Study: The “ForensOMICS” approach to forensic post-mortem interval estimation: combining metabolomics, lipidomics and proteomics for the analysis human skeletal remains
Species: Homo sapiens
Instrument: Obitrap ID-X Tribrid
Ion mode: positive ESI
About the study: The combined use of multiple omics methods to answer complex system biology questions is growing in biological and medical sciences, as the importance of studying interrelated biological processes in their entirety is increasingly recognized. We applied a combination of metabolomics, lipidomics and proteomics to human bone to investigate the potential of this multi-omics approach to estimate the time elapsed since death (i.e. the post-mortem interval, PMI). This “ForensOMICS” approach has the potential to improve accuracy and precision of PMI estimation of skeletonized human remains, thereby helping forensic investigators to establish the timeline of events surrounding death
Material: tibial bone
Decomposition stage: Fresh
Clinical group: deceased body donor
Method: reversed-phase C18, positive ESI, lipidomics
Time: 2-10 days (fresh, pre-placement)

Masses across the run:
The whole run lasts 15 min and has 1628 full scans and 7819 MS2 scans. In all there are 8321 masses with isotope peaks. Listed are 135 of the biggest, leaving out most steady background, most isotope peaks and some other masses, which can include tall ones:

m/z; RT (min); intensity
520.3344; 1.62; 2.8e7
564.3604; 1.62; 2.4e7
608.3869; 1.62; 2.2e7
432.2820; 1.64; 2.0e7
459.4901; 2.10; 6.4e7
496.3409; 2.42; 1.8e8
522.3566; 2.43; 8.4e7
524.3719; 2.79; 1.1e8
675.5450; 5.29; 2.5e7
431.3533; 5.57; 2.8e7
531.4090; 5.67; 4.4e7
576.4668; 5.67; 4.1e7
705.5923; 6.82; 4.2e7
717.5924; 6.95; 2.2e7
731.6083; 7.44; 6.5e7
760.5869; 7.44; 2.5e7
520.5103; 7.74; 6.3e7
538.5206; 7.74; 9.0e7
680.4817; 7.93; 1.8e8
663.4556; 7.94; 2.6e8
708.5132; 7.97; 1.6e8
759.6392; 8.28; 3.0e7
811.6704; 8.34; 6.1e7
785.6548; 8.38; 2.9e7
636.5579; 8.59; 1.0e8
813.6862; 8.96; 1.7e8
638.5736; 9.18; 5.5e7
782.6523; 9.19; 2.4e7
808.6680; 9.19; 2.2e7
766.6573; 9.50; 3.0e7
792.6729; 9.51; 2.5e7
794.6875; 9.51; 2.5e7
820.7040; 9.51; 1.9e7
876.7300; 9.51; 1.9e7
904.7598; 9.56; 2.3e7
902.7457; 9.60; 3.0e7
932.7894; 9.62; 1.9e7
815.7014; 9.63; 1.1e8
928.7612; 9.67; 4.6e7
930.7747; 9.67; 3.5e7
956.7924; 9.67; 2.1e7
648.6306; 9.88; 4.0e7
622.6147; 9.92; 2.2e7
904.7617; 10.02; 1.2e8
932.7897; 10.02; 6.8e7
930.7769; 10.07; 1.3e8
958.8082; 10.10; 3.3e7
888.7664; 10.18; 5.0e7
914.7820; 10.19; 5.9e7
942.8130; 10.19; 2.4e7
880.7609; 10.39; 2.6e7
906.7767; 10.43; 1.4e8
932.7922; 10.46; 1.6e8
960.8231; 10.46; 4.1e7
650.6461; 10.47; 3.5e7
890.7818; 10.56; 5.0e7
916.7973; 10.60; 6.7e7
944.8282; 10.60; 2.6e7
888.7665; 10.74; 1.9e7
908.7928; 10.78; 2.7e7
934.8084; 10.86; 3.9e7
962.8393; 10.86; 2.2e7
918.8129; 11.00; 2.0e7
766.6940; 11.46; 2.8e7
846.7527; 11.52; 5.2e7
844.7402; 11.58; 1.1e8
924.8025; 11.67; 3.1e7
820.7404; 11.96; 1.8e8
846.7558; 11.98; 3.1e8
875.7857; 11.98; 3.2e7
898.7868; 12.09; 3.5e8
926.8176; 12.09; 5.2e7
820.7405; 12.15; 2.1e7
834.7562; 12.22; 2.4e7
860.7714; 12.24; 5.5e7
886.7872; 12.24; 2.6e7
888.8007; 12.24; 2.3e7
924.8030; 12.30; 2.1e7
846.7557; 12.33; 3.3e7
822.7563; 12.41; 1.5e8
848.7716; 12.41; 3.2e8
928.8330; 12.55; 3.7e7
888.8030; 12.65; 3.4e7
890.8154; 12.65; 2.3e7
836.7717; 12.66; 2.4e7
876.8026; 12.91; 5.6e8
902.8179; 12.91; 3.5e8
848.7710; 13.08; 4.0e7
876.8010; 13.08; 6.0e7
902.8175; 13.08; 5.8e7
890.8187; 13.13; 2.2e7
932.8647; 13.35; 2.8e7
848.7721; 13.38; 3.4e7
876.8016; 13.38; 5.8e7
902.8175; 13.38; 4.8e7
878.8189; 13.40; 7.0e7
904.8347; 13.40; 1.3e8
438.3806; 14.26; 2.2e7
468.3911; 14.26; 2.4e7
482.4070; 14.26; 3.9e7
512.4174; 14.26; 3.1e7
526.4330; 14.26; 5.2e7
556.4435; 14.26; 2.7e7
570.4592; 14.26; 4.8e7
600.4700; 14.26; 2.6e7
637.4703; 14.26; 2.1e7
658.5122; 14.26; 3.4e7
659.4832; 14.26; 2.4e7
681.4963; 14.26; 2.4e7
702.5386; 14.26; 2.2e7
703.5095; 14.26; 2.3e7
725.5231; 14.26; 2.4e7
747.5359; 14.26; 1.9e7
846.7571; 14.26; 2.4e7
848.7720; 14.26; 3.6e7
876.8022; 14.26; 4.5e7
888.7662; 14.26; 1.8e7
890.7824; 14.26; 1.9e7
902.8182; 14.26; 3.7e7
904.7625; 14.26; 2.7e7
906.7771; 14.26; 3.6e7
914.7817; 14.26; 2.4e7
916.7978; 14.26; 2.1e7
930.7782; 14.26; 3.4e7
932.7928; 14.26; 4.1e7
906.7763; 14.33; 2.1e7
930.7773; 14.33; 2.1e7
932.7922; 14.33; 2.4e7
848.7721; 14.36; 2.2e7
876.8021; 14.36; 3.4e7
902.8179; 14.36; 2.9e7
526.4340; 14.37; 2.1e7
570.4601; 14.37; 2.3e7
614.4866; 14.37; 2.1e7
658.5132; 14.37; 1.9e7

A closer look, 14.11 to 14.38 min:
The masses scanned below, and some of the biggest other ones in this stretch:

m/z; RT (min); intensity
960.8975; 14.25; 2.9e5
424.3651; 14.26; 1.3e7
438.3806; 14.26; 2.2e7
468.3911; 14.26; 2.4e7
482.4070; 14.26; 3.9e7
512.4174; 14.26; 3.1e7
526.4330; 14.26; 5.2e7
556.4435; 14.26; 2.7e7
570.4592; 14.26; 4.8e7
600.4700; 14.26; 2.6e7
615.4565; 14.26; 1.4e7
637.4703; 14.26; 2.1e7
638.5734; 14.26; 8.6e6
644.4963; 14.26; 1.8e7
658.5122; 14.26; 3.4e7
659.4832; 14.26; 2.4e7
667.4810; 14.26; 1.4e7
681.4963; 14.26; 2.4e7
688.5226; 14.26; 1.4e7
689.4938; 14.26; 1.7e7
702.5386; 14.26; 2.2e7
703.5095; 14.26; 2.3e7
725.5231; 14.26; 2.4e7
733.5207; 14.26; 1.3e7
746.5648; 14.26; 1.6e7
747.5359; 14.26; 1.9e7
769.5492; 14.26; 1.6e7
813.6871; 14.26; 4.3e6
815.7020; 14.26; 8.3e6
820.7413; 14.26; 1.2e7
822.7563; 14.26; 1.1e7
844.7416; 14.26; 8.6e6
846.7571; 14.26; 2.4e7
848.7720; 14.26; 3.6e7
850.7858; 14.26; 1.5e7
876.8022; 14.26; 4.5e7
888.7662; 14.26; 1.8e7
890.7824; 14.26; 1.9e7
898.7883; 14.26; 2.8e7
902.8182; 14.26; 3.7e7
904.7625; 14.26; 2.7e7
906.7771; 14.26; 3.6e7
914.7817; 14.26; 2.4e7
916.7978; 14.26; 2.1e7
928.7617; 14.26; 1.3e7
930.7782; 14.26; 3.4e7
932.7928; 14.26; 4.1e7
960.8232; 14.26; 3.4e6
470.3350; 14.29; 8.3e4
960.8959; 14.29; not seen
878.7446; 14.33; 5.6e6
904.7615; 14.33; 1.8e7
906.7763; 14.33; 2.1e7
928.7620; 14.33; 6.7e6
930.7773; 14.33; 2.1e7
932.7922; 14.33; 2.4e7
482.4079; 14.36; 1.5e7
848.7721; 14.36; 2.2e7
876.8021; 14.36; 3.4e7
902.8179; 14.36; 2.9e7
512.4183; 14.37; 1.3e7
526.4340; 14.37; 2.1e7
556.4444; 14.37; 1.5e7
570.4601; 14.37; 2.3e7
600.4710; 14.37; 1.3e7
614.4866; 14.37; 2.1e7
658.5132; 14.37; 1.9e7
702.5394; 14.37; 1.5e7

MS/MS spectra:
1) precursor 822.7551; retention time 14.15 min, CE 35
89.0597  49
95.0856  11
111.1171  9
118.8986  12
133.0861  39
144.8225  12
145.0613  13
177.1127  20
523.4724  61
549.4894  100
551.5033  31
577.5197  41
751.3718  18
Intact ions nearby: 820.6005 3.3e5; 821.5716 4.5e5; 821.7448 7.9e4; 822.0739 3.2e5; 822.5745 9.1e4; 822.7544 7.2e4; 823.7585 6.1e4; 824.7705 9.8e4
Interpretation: Ion C51H100NO6+, likely [M+NH4]+ of C51H96O6; structure open. Class: Glycerolipids.
Assigned peaks: 577.5197: C37H69O4+; 551.5033: C35H67O4+; 549.4894: C35H65O4+; 523.4724: C33H63O4+; 111.1171: C8H15+; 95.0856: C7H11+

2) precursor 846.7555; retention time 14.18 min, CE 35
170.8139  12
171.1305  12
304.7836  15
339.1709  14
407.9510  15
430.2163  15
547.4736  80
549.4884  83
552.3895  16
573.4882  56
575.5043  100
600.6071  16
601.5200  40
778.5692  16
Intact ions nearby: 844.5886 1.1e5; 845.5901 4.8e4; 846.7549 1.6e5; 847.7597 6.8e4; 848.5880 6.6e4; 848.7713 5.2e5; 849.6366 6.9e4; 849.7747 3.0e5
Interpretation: Level 3: TG 50:3 | C53H96O6 | [M+NH4]+. Sum composition; the individual chains are not resolved.
Assigned peaks: 601.5200: C39H69O4+; 600.6071: C41H78NO+; 575.5043: C37H67O4+; 573.4882: C37H65O4+; 549.4884: C35H65O4+; 547.4736: C35H63O4+

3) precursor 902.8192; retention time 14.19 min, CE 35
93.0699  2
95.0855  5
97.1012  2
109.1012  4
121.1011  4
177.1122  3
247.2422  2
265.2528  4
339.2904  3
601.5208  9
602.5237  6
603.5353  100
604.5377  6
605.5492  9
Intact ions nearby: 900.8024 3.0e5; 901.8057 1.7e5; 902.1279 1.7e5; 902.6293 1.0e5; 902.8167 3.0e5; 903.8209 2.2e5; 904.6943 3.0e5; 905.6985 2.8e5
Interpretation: Level 3: TG 54:3 | C57H104O6 | [M+NH4]+.
Assigned peaks: 605.5492: C39H73O4+; 603.5353: C39H71O4+; 601.5208: C39H69O4+; 265.2528: C18H33O+; 109.1012: C8H13+; 95.0855: C7H11+

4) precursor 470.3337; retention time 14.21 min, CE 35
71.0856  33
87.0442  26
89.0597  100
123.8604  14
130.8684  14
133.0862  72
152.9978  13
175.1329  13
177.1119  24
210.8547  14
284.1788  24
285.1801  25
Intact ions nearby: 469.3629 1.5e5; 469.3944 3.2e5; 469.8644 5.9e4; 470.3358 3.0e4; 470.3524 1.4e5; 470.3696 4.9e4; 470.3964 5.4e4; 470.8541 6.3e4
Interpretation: Ion formula probably C22H48NO9+. The spectrum may be mixed.
Candidates for C22H44O9 [M+NH4]+, with the chance of each: CCCCCCOCCOCCOCCOCCOCCOCCOCCOC(C)=O (0.13); CCCCCCOCCOCCOCCOCCOCCOCCOCCC(=O)OC (0.07); something else (0.80)
Assigned peaks: 177.1119: C8H17O4+; 175.1329: C9H19O3+; 89.0597: C4H9O2+; 87.0442: C4H7O2+; 71.0856: C5H11+

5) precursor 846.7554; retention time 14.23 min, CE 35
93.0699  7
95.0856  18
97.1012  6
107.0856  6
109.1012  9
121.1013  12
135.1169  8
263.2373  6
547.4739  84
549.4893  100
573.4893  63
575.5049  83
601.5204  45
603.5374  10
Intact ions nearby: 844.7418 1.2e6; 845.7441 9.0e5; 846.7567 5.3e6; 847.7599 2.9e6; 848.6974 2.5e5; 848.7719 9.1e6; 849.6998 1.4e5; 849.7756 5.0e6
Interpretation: Level 3: TG 50:3 | C53H96O6 | [M+NH4]+. Only the total of carbons and double bonds is known.
Assigned peaks: 603.5374: C39H71O4+; 601.5204: C39H69O4+; 575.5049: C37H67O4+; 573.4893: C37H65O4+; 549.4893: C35H65O4+; 547.4739: C35H63O4+; 263.2373: C18H31O+; 135.1169: C10H15+; 121.1013: C9H13+; 109.1012: C8H13+; 107.0856: C8H11+; 97.1012: C7H13+; 95.0856: C7H11+; 93.0699: C7H9+

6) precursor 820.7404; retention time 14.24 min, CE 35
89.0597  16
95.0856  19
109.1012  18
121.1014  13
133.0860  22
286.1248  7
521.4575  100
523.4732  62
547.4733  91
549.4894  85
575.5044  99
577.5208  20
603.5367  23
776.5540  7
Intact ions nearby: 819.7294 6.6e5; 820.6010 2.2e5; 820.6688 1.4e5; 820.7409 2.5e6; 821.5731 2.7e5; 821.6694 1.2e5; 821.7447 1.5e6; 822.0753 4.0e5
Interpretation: triacylglycerol; TG 48:2; C51H94O6; [M+NH4]+. Sum composition; the individual chains are not resolved.
Assigned peaks: 603.5367: C39H71O4+; 577.5208: C37H69O4+; 575.5044: C37H67O4+; 549.4894: C35H65O4+; 547.4733: C35H63O4+; 523.4732: C33H63O4+; 521.4575: C33H61O4+; 121.1014: C9H13+; 109.1012: C8H13+; 95.0856: C7H11+

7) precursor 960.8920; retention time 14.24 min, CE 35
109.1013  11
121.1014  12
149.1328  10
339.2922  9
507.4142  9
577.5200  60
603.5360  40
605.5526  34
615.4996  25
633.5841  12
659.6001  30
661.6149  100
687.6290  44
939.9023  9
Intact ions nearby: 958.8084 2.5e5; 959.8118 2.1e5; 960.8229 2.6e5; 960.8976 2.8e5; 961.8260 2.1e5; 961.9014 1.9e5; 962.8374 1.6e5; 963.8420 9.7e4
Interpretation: Ion formula probably C61H118NO6+.
Assigned peaks: 687.6290: C45H83O4+; 661.6149: C43H81O4+; 659.6001: C43H79O4+; 633.5841: C41H77O4+; 605.5526: C39H73O4+; 603.5360: C39H71O4+; 577.5200: C37H69O4+; 149.1328: C11H17+; 121.1014: C9H13+; 109.1013: C8H13+

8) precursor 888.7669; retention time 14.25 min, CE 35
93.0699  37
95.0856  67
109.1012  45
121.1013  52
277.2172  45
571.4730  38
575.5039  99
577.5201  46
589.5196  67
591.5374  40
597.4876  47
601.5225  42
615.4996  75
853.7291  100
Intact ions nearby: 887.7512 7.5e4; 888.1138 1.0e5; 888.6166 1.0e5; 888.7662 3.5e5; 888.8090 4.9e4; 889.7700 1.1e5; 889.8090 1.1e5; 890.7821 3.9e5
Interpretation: Composition C55H102NO7+; not identified further. This ion alone may not settle the call.
Assigned peaks: 853.7291: C55H97O6+ (H2O + NH3 lost); 615.4996: C39H67O5+; 591.5374: C38H71O4+; 589.5196: C38H69O4+; 577.5201: C37H69O4+; 575.5039: C37H67O4+; 571.4730: C37H63O4+; 277.2172: C18H29O2+; 121.1013: C9H13+; 109.1012: C8H13+; 95.0856: C7H11+; 93.0699: C7H9+

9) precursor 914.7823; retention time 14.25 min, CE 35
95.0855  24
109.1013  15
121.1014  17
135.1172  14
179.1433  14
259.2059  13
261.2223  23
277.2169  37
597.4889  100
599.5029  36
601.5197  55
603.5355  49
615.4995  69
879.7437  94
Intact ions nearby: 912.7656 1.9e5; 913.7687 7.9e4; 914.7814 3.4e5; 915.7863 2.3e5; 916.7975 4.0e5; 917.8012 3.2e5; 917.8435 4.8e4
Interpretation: Ion C57H104NO7+, likely [M+NH4]+ of C57H100O7; structure open. Class: Glycerolipids.
Assigned peaks: 879.7437: C57H99O6+ (H2O + NH3 lost); 615.4995: C39H67O5+; 603.5355: C39H71O4+; 601.5197: C39H69O4+; 599.5029: C39H67O4+; 597.4889: C39H65O4+; 277.2169: C18H29O2+; 261.2223: C18H29O+; 259.2059: C18H27O+; 179.1433: C12H19O+; 135.1172: C10H15+; 121.1014: C9H13+; 109.1013: C8H13+; 95.0855: C7H11+

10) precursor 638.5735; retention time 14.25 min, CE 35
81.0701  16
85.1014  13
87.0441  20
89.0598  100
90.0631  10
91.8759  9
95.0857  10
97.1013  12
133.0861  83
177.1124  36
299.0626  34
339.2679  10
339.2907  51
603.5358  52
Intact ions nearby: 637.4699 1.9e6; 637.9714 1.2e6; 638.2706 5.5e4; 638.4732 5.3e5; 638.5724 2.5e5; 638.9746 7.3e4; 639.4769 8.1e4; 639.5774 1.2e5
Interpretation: Ion C39H76NO5+, likely [M+NH4]+ of C39H72O5; structure open. Class: Glycerolipids.
Assigned peaks: 603.5358: C39H71O4+ (H2O + NH3 lost); 339.2907: C21H39O3+; 339.2679: C24H35O+; 97.1013: C7H13+; 95.0857: C7H11+; 87.0441: C4H7O2+; 85.1014: C6H13+; 81.0701: C6H9+

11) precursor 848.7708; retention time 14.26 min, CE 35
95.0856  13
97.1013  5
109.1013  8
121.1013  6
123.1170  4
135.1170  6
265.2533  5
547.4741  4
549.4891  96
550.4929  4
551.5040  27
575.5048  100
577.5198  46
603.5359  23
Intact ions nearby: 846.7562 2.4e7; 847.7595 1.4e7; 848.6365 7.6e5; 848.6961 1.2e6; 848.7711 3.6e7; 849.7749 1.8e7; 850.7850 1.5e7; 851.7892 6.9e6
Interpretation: [M+NH4]+ of TG 50:2, C53H98O6 (rule-based lipid annotation).
Assigned peaks: 603.5359: C39H71O4+; 577.5198: C37H69O4+; 575.5048: C37H67O4+; 551.5040: C35H67O4+; 549.4891: C35H65O4+; 547.4741: C35H63O4+; 265.2533: C18H33O+; 135.1170: C10H15+; 123.1170: C9H15+; 121.1013: C9H13+; 109.1013: C8H13+; 97.1013: C7H13+; 95.0856: C7H11+

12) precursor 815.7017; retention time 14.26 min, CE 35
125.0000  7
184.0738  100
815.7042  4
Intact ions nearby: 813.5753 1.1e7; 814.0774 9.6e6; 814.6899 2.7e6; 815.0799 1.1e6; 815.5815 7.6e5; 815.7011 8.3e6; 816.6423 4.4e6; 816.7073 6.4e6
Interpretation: Ion C47H96N2O6P+, likely [M+H]+ of C47H95N2O6P; structure open. Class: Sphingolipids.
Assigned peaks: 815.7042: C47H96N2O6P+ precursor; 184.0738: C5H15NO4P+; 125.0000: C2H6O4P+

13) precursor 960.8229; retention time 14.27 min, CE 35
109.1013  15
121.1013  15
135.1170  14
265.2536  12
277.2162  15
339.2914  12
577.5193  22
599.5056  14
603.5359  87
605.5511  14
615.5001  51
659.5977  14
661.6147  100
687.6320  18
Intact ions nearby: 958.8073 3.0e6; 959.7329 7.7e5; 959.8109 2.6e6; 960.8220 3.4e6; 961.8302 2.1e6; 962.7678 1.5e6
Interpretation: Ion formula probably C59H110NO8+.
Assigned peaks: 661.6147: C43H81O4+; 659.5977: C43H79O4+; 615.5001: C39H67O5+; 605.5511: C39H73O4+; 603.5359: C39H71O4+; 599.5056: C39H67O4+; 577.5193: C37H69O4+; 339.2914: C24H37N+•; 277.2162: C18H29O2+; 265.2536: C18H33O+; 135.1170: C10H15+; 121.1013: C9H13+; 109.1013: C8H13+

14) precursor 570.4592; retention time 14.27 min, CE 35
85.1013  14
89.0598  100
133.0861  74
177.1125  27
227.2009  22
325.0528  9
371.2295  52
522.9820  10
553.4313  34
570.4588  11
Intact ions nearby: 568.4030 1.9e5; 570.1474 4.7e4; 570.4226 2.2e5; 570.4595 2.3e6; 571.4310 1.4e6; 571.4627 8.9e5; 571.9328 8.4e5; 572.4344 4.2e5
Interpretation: Ion C29H64NO9+, likely [M+NH4]+ of C29H60O9; structure open. Class: Organooxygen compounds.
Candidates for C29H60O9 [M+NH4]+, with the chance of each: CCCCCCCCCCCC(C)OCCOCCOCCOCCOCCOCCOCCOCCO (0.26); CCCCCCCCCCCCCOCCOCCOCCOCCOCCOCCOCCOCCO (0.14); CCCCCCCCCCC(CC)OCCOCCOCCOCCOCCOCCOCCOCCO (in silico) (0.04); CCCCCCC(CCCCCC)OCCOCCOCCOCCOCCOCCOCCOCCO (in silico) (0.03); something else (0.53)
Assigned peaks: 570.4588: C29H64NO9+ precursor; 553.4313: C29H61O9+ (NH3 lost); 227.2009: C14H27O2+; 177.1125: C8H17O4+; 89.0598: C4H9O2+; 85.1013: C6H13+

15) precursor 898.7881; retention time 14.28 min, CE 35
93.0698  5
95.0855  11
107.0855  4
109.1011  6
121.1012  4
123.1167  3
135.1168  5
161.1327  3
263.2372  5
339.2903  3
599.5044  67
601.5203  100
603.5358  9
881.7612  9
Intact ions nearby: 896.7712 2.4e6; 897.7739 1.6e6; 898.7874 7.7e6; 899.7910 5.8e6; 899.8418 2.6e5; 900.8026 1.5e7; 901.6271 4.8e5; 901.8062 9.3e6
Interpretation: Ion C57H104NO6+, likely [M+NH4]+ of C57H100O6; structure open.
Assigned peaks: 881.7612: C57H101O6+ (NH3 lost); 603.5358: C39H71O4+; 601.5203: C39H69O4+; 599.5044: C39H67O4+; 263.2372: C18H31O+; 135.1168: C10H15+; 121.1012: C9H13+; 109.1011: C8H13+; 95.0855: C7H11+; 93.0698: C7H9+

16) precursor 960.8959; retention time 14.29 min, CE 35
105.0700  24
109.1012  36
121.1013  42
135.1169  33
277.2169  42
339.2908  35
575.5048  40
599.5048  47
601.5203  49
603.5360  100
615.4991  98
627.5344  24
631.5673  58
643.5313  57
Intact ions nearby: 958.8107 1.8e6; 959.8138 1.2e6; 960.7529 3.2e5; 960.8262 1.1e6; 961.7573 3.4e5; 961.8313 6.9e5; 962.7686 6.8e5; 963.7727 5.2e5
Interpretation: Ion formula probably C61H118NO6+.
Assigned peaks: 631.5673: C41H75O4+; 603.5360: C39H71O4+; 575.5048: C37H67O4+; 339.2908: C21H39O3+; 277.2169: C18H29O2+; 135.1169: C10H15+; 121.1013: C9H13+; 109.1012: C8H13+; 105.0700: C8H9+

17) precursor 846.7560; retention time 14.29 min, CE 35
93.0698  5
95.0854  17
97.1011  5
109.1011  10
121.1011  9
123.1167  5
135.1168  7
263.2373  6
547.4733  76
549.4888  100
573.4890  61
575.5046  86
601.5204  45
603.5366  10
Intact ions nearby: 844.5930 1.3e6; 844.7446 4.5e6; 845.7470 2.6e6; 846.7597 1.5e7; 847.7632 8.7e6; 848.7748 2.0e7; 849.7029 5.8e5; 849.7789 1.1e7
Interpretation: triacylglycerol; TG 50:3; C53H96O6; [M+NH4]+. Sum composition; the individual chains are not resolved.
Assigned peaks: 603.5366: C39H71O4+; 601.5204: C39H69O4+; 575.5046: C37H67O4+; 573.4890: C37H65O4+; 549.4888: C35H65O4+; 547.4733: C35H63O4+; 263.2373: C18H31O+; 135.1168: C10H15+; 123.1167: C9H15+; 121.1011: C9H13+; 109.1011: C8H13+; 97.1011: C7H13+; 95.0854: C7H11+; 93.0698: C7H9+

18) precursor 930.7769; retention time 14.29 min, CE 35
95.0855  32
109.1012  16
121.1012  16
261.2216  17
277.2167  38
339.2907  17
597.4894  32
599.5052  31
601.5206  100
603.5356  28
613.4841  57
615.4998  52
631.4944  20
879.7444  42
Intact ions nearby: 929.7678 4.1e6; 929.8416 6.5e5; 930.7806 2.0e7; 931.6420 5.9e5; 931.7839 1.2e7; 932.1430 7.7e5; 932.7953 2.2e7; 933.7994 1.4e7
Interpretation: Ion formula probably C57H104NO8+.
Assigned peaks: 631.4944: C39H67O6+; 615.4998: C39H67O5+; 613.4841: C39H65O5+; 603.5356: C39H71O4+; 601.5206: C39H69O4+; 599.5052: C39H67O4+; 597.4894: C39H65O4+; 339.2907: C21H39O3+; 277.2167: C18H29O2+; 261.2216: C18H29O+; 121.1012: C9H13+; 109.1012: C8H13+; 95.0855: C7H11+

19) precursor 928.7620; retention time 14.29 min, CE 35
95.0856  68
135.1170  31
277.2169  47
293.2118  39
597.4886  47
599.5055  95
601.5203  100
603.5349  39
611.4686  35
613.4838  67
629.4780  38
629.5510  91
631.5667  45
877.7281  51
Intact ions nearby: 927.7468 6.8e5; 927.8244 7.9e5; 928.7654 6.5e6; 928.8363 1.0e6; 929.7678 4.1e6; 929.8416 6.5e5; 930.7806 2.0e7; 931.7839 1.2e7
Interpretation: Composition C55H103NNaO8+; not identified further. This ion alone may not settle the call.
Assigned peaks: 631.5667: C41H75O4+; 629.5510: C41H73O4+; 629.4780: C37H66NaO6+; 601.5203: C39H69O4+; 599.5055: C39H67O4+; 293.2118: C18H29O3+; 277.2169: C18H29O2+; 135.1170: C10H15+; 95.0856: C7H11+

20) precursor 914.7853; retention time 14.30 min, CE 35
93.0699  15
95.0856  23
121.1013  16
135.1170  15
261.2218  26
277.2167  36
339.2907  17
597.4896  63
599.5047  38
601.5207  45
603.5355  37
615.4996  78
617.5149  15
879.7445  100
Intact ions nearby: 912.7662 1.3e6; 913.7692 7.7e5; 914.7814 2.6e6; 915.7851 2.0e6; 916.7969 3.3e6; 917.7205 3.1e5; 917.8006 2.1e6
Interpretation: Ion C57H104NO7+, likely [M+NH4]+ of C57H100O7; structure open. Class: Glycerolipids.
Assigned peaks: 879.7445: C57H99O6+ (H2O + NH3 lost); 617.5149: C39H69O5+; 615.4996: C39H67O5+; 603.5355: C39H71O4+; 601.5207: C39H69O4+; 599.5047: C39H67O4+; 597.4896: C39H65O4+; 339.2907: C21H39O3+; 277.2167: C18H29O2+; 261.2218: C18H29O+; 135.1170: C10H15+; 121.1013: C9H13+; 95.0856: C7H11+; 93.0699: C7H9+

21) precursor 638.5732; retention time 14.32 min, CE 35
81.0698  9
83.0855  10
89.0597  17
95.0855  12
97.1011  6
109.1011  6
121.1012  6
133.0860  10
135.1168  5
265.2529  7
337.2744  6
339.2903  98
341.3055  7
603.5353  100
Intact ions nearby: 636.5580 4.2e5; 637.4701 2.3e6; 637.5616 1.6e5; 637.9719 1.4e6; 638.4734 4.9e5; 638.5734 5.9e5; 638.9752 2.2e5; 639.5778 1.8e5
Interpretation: Ion formula probably C39H76NO5+.
Assigned peaks: 603.5353: C39H71O4+ (H2O + NH3 lost); 341.3055: C21H41O3+; 339.2903: C21H39O3+; 337.2744: C21H37O3+; 265.2529: C18H33O+; 135.1168: C10H15+; 121.1012: C9H13+; 109.1011: C8H13+; 97.1011: C7H13+; 95.0855: C7H11+; 83.0855: C6H11+; 81.0698: C6H9+

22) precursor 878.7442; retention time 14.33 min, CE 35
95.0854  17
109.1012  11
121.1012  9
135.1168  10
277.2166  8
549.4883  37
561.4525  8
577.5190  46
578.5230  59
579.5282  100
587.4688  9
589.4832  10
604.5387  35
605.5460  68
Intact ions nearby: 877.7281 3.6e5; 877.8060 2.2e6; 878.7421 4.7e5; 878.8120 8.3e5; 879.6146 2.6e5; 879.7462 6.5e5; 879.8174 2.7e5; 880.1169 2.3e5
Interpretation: Fragments with one fitting formula: 135.1168 C10H15+, 121.1012 C9H13+, 109.1012 C8H13+, 95.0854 C7H11+. The spectrum may be mixed.

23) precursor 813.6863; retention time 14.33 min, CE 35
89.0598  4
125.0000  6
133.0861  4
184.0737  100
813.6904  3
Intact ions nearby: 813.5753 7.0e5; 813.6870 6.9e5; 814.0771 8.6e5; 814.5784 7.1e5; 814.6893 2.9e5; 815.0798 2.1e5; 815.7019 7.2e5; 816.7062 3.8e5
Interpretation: Lipid SM 42:2;O2 (C47H93N2O6P, [M+H]+); chains and positions are not fixed.
Assigned peaks: 813.6904: C47H94N2O6P+ precursor; 184.0737: C5H15NO4P+; 125.0000: C2H6O4P+

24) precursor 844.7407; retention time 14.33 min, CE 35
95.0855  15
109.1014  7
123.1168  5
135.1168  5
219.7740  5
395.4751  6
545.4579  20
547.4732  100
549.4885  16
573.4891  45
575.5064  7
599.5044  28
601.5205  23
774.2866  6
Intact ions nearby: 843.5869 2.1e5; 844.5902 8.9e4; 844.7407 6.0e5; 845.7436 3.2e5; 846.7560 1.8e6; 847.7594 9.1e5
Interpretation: Composition C51H99NNaO6+; not identified further. This ion alone may not settle the call.
Assigned peaks: 549.4885: C35H65O4+; 547.4732: C35H63O4+; 135.1168: C10H15+; 123.1168: C9H15+; 109.1014: C8H13+; 95.0855: C7H11+

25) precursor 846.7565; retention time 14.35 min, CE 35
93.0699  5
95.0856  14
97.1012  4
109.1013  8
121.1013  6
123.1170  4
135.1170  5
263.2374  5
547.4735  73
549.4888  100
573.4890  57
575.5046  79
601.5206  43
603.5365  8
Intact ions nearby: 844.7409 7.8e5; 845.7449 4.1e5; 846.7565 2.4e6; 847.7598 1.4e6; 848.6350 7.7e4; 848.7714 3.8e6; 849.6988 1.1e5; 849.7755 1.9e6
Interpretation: triacylglycerol; TG 50:3; C53H96O6; [M+NH4]+. Only the total of carbons and double bonds is known.
Assigned peaks: 603.5365: C39H71O4+; 601.5206: C39H69O4+; 575.5046: C37H67O4+; 573.4890: C37H65O4+; 549.4888: C35H65O4+; 547.4735: C35H63O4+; 263.2374: C18H31O+; 135.1170: C10H15+; 123.1170: C9H15+; 121.1013: C9H13+; 109.1013: C8H13+; 97.1012: C7H13+; 95.0856: C7H11+; 93.0699: C7H9+

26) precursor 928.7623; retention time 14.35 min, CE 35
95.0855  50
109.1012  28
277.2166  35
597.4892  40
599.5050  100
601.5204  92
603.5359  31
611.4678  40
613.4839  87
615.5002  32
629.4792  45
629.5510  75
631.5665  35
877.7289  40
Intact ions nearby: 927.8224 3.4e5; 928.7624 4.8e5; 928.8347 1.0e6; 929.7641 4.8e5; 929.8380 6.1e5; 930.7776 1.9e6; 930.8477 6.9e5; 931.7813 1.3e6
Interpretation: Ion formula probably C55H103NNaO8+. This ion alone may not settle the call. The spectrum may be mixed.
Assigned peaks: 629.5510: C41H73O4+; 615.5002: C39H67O5+; 603.5359: C39H71O4+; 601.5204: C39H69O4+; 599.5050: C39H67O4+; 277.2166: C18H29O2+; 109.1012: C8H13+; 95.0855: C7H11+

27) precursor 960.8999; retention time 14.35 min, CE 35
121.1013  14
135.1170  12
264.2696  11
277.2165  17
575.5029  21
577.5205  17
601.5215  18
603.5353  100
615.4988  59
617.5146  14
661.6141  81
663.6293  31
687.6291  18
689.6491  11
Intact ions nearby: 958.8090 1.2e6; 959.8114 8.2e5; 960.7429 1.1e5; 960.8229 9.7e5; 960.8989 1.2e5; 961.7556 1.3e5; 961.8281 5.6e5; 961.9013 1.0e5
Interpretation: Ion formula probably C61H118NO6+.
Assigned peaks: 687.6291: C45H83O4+; 663.6293: C43H83O4+; 661.6141: C43H81O4+; 603.5353: C39H71O4+; 577.5205: C37H69O4+; 575.5029: C37H67O4+; 277.2165: C18H29O2+; 264.2696: C18H34N+; 135.1170: C10H15+; 121.1013: C9H13+

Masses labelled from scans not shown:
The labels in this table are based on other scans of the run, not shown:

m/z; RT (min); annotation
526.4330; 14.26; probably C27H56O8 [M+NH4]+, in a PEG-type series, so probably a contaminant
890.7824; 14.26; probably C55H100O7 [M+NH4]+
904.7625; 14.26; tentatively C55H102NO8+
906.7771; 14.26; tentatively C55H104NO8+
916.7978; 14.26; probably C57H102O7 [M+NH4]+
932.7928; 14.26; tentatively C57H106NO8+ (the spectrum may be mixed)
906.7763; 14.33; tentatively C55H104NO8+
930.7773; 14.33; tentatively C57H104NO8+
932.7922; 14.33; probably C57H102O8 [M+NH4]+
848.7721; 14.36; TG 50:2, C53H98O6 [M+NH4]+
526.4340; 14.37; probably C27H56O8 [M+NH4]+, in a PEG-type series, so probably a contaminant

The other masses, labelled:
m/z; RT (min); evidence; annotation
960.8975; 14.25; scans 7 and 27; tentatively C61H118NO6+
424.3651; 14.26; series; likely an ethoxylated polymer, in a series 44.026 Da apart in neutral mass
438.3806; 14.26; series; likely an ethoxylated polymer, in a series 44.026 Da apart in neutral mass
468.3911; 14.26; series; likely an ethoxylated polymer, in a series 44.026 Da apart in neutral mass
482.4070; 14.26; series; likely an ethoxylated polymer, in a series 44.026 Da apart in neutral mass
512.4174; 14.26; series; likely an ethoxylated polymer, in a series 44.026 Da apart in neutral mass
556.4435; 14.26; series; likely an ethoxylated polymer, in a series 44.026 Da apart in neutral mass
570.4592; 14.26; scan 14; probably C29H60O9 [M+NH4]+, in a PEG-type series, so probably a contaminant
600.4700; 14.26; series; likely an ethoxylated polymer, in a series 44.026 Da apart in neutral mass
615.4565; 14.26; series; likely an ethoxylated polymer, in a series 44.026 Da apart in neutral mass
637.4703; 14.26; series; likely an ethoxylated polymer, in a series 44.026 Da apart in neutral mass
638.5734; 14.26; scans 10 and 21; probably C39H72O5 [M+NH4]+
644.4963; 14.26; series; likely an ethoxylated polymer, in a series 44.026 Da apart in neutral mass
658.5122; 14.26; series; likely an ethoxylated polymer, in a series 44.026 Da apart in neutral mass
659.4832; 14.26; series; likely an ethoxylated polymer, in a series 44.026 Da apart in neutral mass
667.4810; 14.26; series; likely an ethoxylated polymer, in a series 44.026 Da apart in neutral mass
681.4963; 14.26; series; likely an ethoxylated polymer, in a series 44.026 Da apart in neutral mass
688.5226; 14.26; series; likely an ethoxylated polymer, in a series 44.026 Da apart in neutral mass
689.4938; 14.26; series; likely an ethoxylated polymer, in a series 44.026 Da apart in neutral mass
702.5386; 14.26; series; likely an ethoxylated polymer, in a series 44.026 Da apart in neutral mass
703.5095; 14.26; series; likely an ethoxylated polymer, in a series 44.026 Da apart in neutral mass
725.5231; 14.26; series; likely an ethoxylated polymer, in a series 44.026 Da apart in neutral mass
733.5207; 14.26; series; likely an ethoxylated polymer, in a series 44.026 Da apart in neutral mass
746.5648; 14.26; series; likely an ethoxylated polymer, in a series 44.026 Da apart in neutral mass
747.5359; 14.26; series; likely an ethoxylated polymer, in a series 44.026 Da apart in neutral mass
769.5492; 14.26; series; likely an ethoxylated polymer, in a series 44.026 Da apart in neutral mass
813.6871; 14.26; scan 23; SM 42:2;O2, C47H93N2O6P [M+H]+
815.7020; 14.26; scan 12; probably C47H95N2O6P [M+H]+
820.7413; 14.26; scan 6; TG 48:2, C51H94O6 [M+NH4]+
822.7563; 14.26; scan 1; probably C51H96O6 [M+NH4]+
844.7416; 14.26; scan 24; probably C51H99NNaO6+
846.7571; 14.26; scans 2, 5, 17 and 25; TG 50:3, C53H96O6 [M+NH4]+
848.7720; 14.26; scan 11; TG 50:2, C53H98O6 [M+NH4]+
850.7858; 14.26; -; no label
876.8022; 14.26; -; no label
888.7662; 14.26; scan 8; probably C55H102NO7+
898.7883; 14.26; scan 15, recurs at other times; probably C57H100O6 [M+NH4]+ (perhaps background, or a peak's tail)
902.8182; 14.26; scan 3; TG 54:3, C57H104O6 [M+NH4]+
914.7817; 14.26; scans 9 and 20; probably C57H100O7 [M+NH4]+
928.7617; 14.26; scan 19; probably C55H103NNaO8+
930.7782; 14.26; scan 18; tentatively C57H104NO8+
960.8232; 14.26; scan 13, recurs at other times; tentatively C59H110NO8+ (perhaps background, or a peak's tail)
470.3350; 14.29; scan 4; tentatively C22H48NO9+ (the spectrum may be mixed)
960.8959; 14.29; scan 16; tentatively C61H118NO6+ (not in the survey scan, so doubtful)
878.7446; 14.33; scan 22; no label
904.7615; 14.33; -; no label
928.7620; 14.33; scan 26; tentatively C55H103NNaO8+ (the spectrum may be mixed)
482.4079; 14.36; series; likely an ethoxylated polymer, in a series 44.026 Da apart in neutral mass
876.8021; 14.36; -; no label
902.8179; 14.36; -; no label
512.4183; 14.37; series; likely an ethoxylated polymer, in a series 44.026 Da apart in neutral mass
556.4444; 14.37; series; likely an ethoxylated polymer, in a series 44.026 Da apart in neutral mass
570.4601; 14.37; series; likely an ethoxylated polymer, in a series 44.026 Da apart in neutral mass
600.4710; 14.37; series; likely an ethoxylated polymer, in a series 44.026 Da apart in neutral mass
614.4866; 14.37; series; likely an ethoxylated polymer, in a series 44.026 Da apart in neutral mass
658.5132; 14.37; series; likely an ethoxylated polymer, in a series 44.026 Da apart in neutral mass
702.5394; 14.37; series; likely an ethoxylated polymer, in a series 44.026 Da apart in neutral mass